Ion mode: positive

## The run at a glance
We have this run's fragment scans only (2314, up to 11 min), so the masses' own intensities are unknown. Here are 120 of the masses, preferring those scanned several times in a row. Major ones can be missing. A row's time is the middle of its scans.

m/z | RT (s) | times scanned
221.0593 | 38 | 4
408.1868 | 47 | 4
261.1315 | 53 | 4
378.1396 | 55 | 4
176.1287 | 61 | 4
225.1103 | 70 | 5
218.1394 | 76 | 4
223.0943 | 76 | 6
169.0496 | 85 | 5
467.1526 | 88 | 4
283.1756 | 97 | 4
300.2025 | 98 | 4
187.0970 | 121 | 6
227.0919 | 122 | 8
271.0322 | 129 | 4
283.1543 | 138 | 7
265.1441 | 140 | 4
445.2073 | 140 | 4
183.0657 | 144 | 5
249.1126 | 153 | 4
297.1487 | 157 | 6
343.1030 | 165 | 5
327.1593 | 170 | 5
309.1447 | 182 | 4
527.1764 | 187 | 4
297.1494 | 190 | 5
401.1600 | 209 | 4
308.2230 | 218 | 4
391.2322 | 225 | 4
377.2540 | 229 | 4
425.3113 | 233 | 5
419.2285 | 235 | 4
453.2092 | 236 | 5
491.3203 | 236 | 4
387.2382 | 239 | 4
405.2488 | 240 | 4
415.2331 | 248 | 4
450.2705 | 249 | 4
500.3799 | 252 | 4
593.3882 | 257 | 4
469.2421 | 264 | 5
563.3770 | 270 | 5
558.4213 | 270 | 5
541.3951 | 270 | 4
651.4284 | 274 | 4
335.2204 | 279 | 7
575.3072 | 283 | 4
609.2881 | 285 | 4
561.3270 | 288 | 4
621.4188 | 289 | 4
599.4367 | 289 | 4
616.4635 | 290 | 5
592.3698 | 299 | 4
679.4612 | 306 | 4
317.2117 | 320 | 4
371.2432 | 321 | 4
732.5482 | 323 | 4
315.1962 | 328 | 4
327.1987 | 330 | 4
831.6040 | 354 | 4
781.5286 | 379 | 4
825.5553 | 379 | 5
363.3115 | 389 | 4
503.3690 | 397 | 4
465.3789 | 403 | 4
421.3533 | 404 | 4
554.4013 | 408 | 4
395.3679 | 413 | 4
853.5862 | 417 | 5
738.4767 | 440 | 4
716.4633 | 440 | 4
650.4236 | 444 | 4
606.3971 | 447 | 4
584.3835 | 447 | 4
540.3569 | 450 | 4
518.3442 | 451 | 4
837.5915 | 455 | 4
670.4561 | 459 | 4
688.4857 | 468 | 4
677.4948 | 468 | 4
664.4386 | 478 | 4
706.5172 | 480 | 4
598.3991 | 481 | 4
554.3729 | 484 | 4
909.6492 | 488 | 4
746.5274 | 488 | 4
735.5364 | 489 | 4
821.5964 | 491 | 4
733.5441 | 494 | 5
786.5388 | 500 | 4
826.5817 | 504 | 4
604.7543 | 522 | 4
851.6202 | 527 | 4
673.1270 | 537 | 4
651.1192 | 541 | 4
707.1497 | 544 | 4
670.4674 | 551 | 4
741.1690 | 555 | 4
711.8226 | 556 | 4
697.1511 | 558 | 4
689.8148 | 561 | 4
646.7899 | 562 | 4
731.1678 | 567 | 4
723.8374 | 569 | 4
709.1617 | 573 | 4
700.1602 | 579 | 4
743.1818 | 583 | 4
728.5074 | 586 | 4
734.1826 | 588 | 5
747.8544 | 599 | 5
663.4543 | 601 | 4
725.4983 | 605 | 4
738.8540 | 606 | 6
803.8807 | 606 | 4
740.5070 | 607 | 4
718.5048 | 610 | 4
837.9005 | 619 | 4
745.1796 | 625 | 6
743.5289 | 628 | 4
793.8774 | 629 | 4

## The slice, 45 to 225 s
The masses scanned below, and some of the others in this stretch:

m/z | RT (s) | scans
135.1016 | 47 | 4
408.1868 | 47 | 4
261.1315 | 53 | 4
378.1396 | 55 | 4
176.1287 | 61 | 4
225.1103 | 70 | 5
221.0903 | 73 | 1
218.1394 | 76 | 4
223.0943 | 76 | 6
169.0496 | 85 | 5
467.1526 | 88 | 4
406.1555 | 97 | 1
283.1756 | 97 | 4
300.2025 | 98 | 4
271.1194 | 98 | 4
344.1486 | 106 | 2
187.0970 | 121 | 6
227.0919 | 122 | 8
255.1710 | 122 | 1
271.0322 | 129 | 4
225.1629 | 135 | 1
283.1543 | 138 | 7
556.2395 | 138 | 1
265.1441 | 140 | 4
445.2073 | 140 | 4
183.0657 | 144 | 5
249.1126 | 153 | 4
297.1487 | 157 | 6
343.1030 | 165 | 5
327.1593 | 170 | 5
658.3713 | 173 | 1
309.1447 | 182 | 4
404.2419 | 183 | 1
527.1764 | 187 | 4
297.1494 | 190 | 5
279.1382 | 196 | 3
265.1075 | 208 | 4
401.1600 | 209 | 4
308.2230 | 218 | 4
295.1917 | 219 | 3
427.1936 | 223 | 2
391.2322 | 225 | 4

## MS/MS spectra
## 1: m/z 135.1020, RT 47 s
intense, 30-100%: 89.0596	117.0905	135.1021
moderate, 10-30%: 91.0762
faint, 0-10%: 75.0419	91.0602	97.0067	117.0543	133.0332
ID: [M+H]+ of C6H14O3, probably 2-(2-Ethoxyethoxy)ethanol, CCOCCOCCO. Likely class: Organooxygen compounds.
Annotated peaks:
- 135.1021 = C6H15O3+ (precursor)
- 117.0905 = C6H13O2+ loss of H2O
- 91.0762 = C4H11O2+ loss of C2H4O
- 89.0596 = C4H9O2+ loss of C2H6O
Structure candidates for C6H14O3 [M+H]+, most likely first:
- 2-(2-Ethoxyethoxy)ethanol, CCOCCOCCO: 0.79
- other: 0.21

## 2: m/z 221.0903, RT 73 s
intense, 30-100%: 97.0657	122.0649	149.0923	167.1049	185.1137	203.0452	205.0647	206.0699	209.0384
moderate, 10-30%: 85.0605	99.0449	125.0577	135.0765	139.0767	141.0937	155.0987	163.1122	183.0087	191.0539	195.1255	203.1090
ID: Mass differences fit HCl to 185.1137. Low-mass fragments fit 99.0449 C5H7O2+.

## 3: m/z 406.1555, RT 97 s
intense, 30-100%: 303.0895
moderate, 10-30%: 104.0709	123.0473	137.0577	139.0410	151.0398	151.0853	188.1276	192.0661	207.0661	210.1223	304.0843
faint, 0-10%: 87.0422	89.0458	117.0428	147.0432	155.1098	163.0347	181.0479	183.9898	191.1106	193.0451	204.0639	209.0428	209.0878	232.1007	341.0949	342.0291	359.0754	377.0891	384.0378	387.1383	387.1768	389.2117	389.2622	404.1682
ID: Low-mass fragments fit 104.0709 C4H10NO2+.

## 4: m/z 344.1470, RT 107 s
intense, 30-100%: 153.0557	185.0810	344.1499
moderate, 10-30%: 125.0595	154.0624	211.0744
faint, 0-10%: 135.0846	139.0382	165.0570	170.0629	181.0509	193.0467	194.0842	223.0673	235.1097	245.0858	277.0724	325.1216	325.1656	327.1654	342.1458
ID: Best ion formula, uncertain: C17H23NNaO5+.
Annotated peaks:
- 344.1499 = C17H23NNaO5+ (precursor)
- 235.1097 = C15H16NaO+ loss of C2H7NO4
- 193.0467 = C8H10NaO4+ loss of C9H13NO
- 185.0810 = C9H13O4+ loss of C8H10NNaO
- 154.0624 = C9H9NNa+ loss of C8H14O5
- 153.0557 = C8H9O3+ loss of C9H14NNaO2
- 139.0382 = C7H7O3+
- 125.0595 = C7H9O2+

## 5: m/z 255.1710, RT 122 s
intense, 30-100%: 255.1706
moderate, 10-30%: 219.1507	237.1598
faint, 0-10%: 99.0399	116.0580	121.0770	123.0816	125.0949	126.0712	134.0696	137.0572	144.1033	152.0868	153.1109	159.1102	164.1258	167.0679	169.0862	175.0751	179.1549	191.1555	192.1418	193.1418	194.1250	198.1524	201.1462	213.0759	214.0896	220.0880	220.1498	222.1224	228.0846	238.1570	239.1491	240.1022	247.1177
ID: Mass differences fit H2O to 237.1598, 2 H2O to 219.1507, CH2O2 + H2O to 191.1555.

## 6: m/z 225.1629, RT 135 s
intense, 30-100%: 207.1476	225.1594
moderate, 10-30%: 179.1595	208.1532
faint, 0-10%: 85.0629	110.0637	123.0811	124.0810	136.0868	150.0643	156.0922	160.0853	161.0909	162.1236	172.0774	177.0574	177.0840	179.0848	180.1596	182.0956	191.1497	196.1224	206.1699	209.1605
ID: No confident match or formula.

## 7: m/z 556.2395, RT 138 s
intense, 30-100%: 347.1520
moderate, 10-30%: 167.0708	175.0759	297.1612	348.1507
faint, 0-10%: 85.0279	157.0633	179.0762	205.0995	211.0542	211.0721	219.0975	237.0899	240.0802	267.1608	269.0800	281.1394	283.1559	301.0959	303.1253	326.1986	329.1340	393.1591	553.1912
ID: C26H38NO12+; most likely C26H34O12 as [M+NH4]+. No structure assigned.

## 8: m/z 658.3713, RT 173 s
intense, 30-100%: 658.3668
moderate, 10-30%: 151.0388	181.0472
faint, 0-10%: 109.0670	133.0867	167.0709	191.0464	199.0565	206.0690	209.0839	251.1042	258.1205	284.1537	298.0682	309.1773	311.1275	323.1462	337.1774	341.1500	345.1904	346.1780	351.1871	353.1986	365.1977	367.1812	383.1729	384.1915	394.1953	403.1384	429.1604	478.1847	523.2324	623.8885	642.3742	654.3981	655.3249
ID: Low-mass fragments fit 167.0709 C9H11O3+, 133.0867 C6H13O3+.

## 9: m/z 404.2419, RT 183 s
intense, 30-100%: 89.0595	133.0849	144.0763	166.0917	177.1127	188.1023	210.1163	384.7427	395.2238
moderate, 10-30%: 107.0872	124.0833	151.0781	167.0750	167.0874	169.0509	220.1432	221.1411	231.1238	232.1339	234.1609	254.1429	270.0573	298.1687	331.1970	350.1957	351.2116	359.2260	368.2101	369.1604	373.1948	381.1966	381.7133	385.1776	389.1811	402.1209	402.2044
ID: Low-mass fragments fit 169.0509 C9H5N4+, 144.0763 C5H10N3O2+, 89.0595 C4H9O2+.

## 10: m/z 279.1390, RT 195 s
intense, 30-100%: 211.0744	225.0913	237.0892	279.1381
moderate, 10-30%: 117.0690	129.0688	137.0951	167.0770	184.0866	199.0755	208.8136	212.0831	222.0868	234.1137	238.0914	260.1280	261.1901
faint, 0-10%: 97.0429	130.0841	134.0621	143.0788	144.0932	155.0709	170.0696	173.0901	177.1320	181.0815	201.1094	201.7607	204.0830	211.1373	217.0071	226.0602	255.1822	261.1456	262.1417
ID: Best ion formula, uncertain: C19H19O2+. A better scan would help confirm this.

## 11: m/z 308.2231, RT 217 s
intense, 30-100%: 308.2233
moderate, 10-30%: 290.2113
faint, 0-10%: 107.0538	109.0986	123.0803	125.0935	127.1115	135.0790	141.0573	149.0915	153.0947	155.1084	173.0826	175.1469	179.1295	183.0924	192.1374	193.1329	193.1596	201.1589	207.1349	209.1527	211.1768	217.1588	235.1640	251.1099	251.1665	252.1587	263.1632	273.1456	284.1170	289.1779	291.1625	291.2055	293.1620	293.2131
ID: Composition C18H30NO3+; not identified further. A better scan would help confirm this.

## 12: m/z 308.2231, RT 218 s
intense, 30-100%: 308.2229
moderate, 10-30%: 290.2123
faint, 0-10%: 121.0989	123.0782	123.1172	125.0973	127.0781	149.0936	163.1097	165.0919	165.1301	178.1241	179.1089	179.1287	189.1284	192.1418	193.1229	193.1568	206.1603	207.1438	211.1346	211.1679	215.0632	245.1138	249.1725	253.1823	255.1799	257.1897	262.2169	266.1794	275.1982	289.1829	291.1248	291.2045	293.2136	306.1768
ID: C18H30NO3+; most likely C18H29NO3 as [M+H]+. No structure assigned. A better scan would help confirm this.
Annotated peaks:
- 308.2229 = C18H30NO3+ (precursor)
- 290.2123 = C18H28NO2+ loss of H2O
- 262.2169 = C17H28NO+ loss of CH2O2
- 193.1229 = C12H17O2+ loss of C6H13NO
- 189.1284 = C13H17O+ loss of C5H13NO2
- 165.0919 = C10H13O2+ loss of C8H17NO
- 123.1172 = C9H15+ loss of C9H15NO3
Structure candidates for C18H29NO3 [M+H]+, most likely first:
- O=C(O)CC1(CN2CC3(CCCCC3)CC2=O)CCCCC1: 0.35
- other: 0.65

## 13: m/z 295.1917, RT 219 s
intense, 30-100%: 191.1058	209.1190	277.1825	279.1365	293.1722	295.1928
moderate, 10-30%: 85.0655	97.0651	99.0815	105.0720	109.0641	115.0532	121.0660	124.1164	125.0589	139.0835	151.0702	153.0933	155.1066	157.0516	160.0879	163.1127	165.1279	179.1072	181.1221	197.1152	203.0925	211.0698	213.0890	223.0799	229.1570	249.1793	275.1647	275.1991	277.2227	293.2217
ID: Mass differences fit H2O to 277.1825. Low-mass fragments fit 165.1279 C11H17O+, 155.1066 C9H15O2+, 97.0651 C6H9O+, 85.0655 C5H9O+.

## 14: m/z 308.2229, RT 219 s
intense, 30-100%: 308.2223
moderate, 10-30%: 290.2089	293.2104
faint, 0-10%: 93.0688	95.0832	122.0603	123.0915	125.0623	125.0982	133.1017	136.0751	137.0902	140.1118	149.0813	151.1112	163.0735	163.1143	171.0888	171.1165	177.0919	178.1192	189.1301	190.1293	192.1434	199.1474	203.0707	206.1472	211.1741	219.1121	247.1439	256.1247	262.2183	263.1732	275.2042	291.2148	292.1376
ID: Best ion formula, uncertain: C18H30NO3+.

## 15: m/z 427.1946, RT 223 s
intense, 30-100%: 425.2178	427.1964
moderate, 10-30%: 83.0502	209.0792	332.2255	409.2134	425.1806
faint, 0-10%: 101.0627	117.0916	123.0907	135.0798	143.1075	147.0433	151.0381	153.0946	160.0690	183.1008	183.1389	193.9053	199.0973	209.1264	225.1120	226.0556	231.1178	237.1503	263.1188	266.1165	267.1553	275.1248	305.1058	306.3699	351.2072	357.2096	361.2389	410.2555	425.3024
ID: Best ion formula, uncertain: C19H32NaO9+. This ion alone may not settle the call.

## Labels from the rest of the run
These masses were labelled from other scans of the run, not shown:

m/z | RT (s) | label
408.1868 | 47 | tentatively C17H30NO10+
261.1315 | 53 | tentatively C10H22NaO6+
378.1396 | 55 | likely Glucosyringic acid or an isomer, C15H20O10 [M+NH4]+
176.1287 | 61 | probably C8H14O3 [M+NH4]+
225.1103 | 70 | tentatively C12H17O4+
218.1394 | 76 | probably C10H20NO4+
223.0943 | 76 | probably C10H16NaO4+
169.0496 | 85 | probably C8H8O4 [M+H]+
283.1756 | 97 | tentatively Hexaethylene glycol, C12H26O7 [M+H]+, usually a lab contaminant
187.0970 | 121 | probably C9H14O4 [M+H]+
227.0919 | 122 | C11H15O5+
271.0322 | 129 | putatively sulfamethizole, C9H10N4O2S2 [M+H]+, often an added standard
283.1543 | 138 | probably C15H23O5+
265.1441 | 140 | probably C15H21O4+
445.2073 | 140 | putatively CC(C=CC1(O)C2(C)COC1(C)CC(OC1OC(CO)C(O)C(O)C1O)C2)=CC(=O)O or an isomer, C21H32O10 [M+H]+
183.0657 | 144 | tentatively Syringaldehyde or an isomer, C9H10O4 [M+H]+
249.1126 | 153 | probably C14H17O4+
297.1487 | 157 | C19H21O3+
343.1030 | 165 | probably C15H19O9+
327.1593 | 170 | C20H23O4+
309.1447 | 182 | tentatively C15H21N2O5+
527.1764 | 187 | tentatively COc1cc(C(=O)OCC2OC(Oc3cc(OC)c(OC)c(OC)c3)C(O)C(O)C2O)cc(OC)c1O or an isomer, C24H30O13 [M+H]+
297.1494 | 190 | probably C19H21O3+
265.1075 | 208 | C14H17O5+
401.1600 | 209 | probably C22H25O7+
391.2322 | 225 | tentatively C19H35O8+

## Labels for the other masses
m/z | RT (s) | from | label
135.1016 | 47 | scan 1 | likely 2-(2-Ethoxyethoxy)ethanol, C6H14O3 [M+H]+, usually a lab contaminant
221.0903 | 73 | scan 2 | unassigned
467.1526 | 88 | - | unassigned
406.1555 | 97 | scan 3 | unassigned
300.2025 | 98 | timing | probably [M+NH4]+ of the molecule that gives 283.1756 (tentatively Hexaethylene glycol), usually a lab contaminant
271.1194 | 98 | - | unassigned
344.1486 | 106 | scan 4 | tentatively C17H23NNaO5+
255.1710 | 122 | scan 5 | unassigned
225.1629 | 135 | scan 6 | unassigned
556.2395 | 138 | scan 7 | probably C26H34O12 [M+NH4]+
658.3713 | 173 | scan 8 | unassigned
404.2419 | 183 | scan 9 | unassigned
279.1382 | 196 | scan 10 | tentatively C19H19O2+
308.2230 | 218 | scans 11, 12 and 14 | probably C18H29NO3 [M+H]+
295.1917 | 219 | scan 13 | unassigned
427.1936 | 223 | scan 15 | tentatively C19H32NaO9+

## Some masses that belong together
- At 97 s, 2 masses probably come from one molecule, tentatively Hexaethylene glycol (C12H26O7), usually a lab contaminant: 283.1756 [M+H]+ and 300.2025 [M+NH4]+.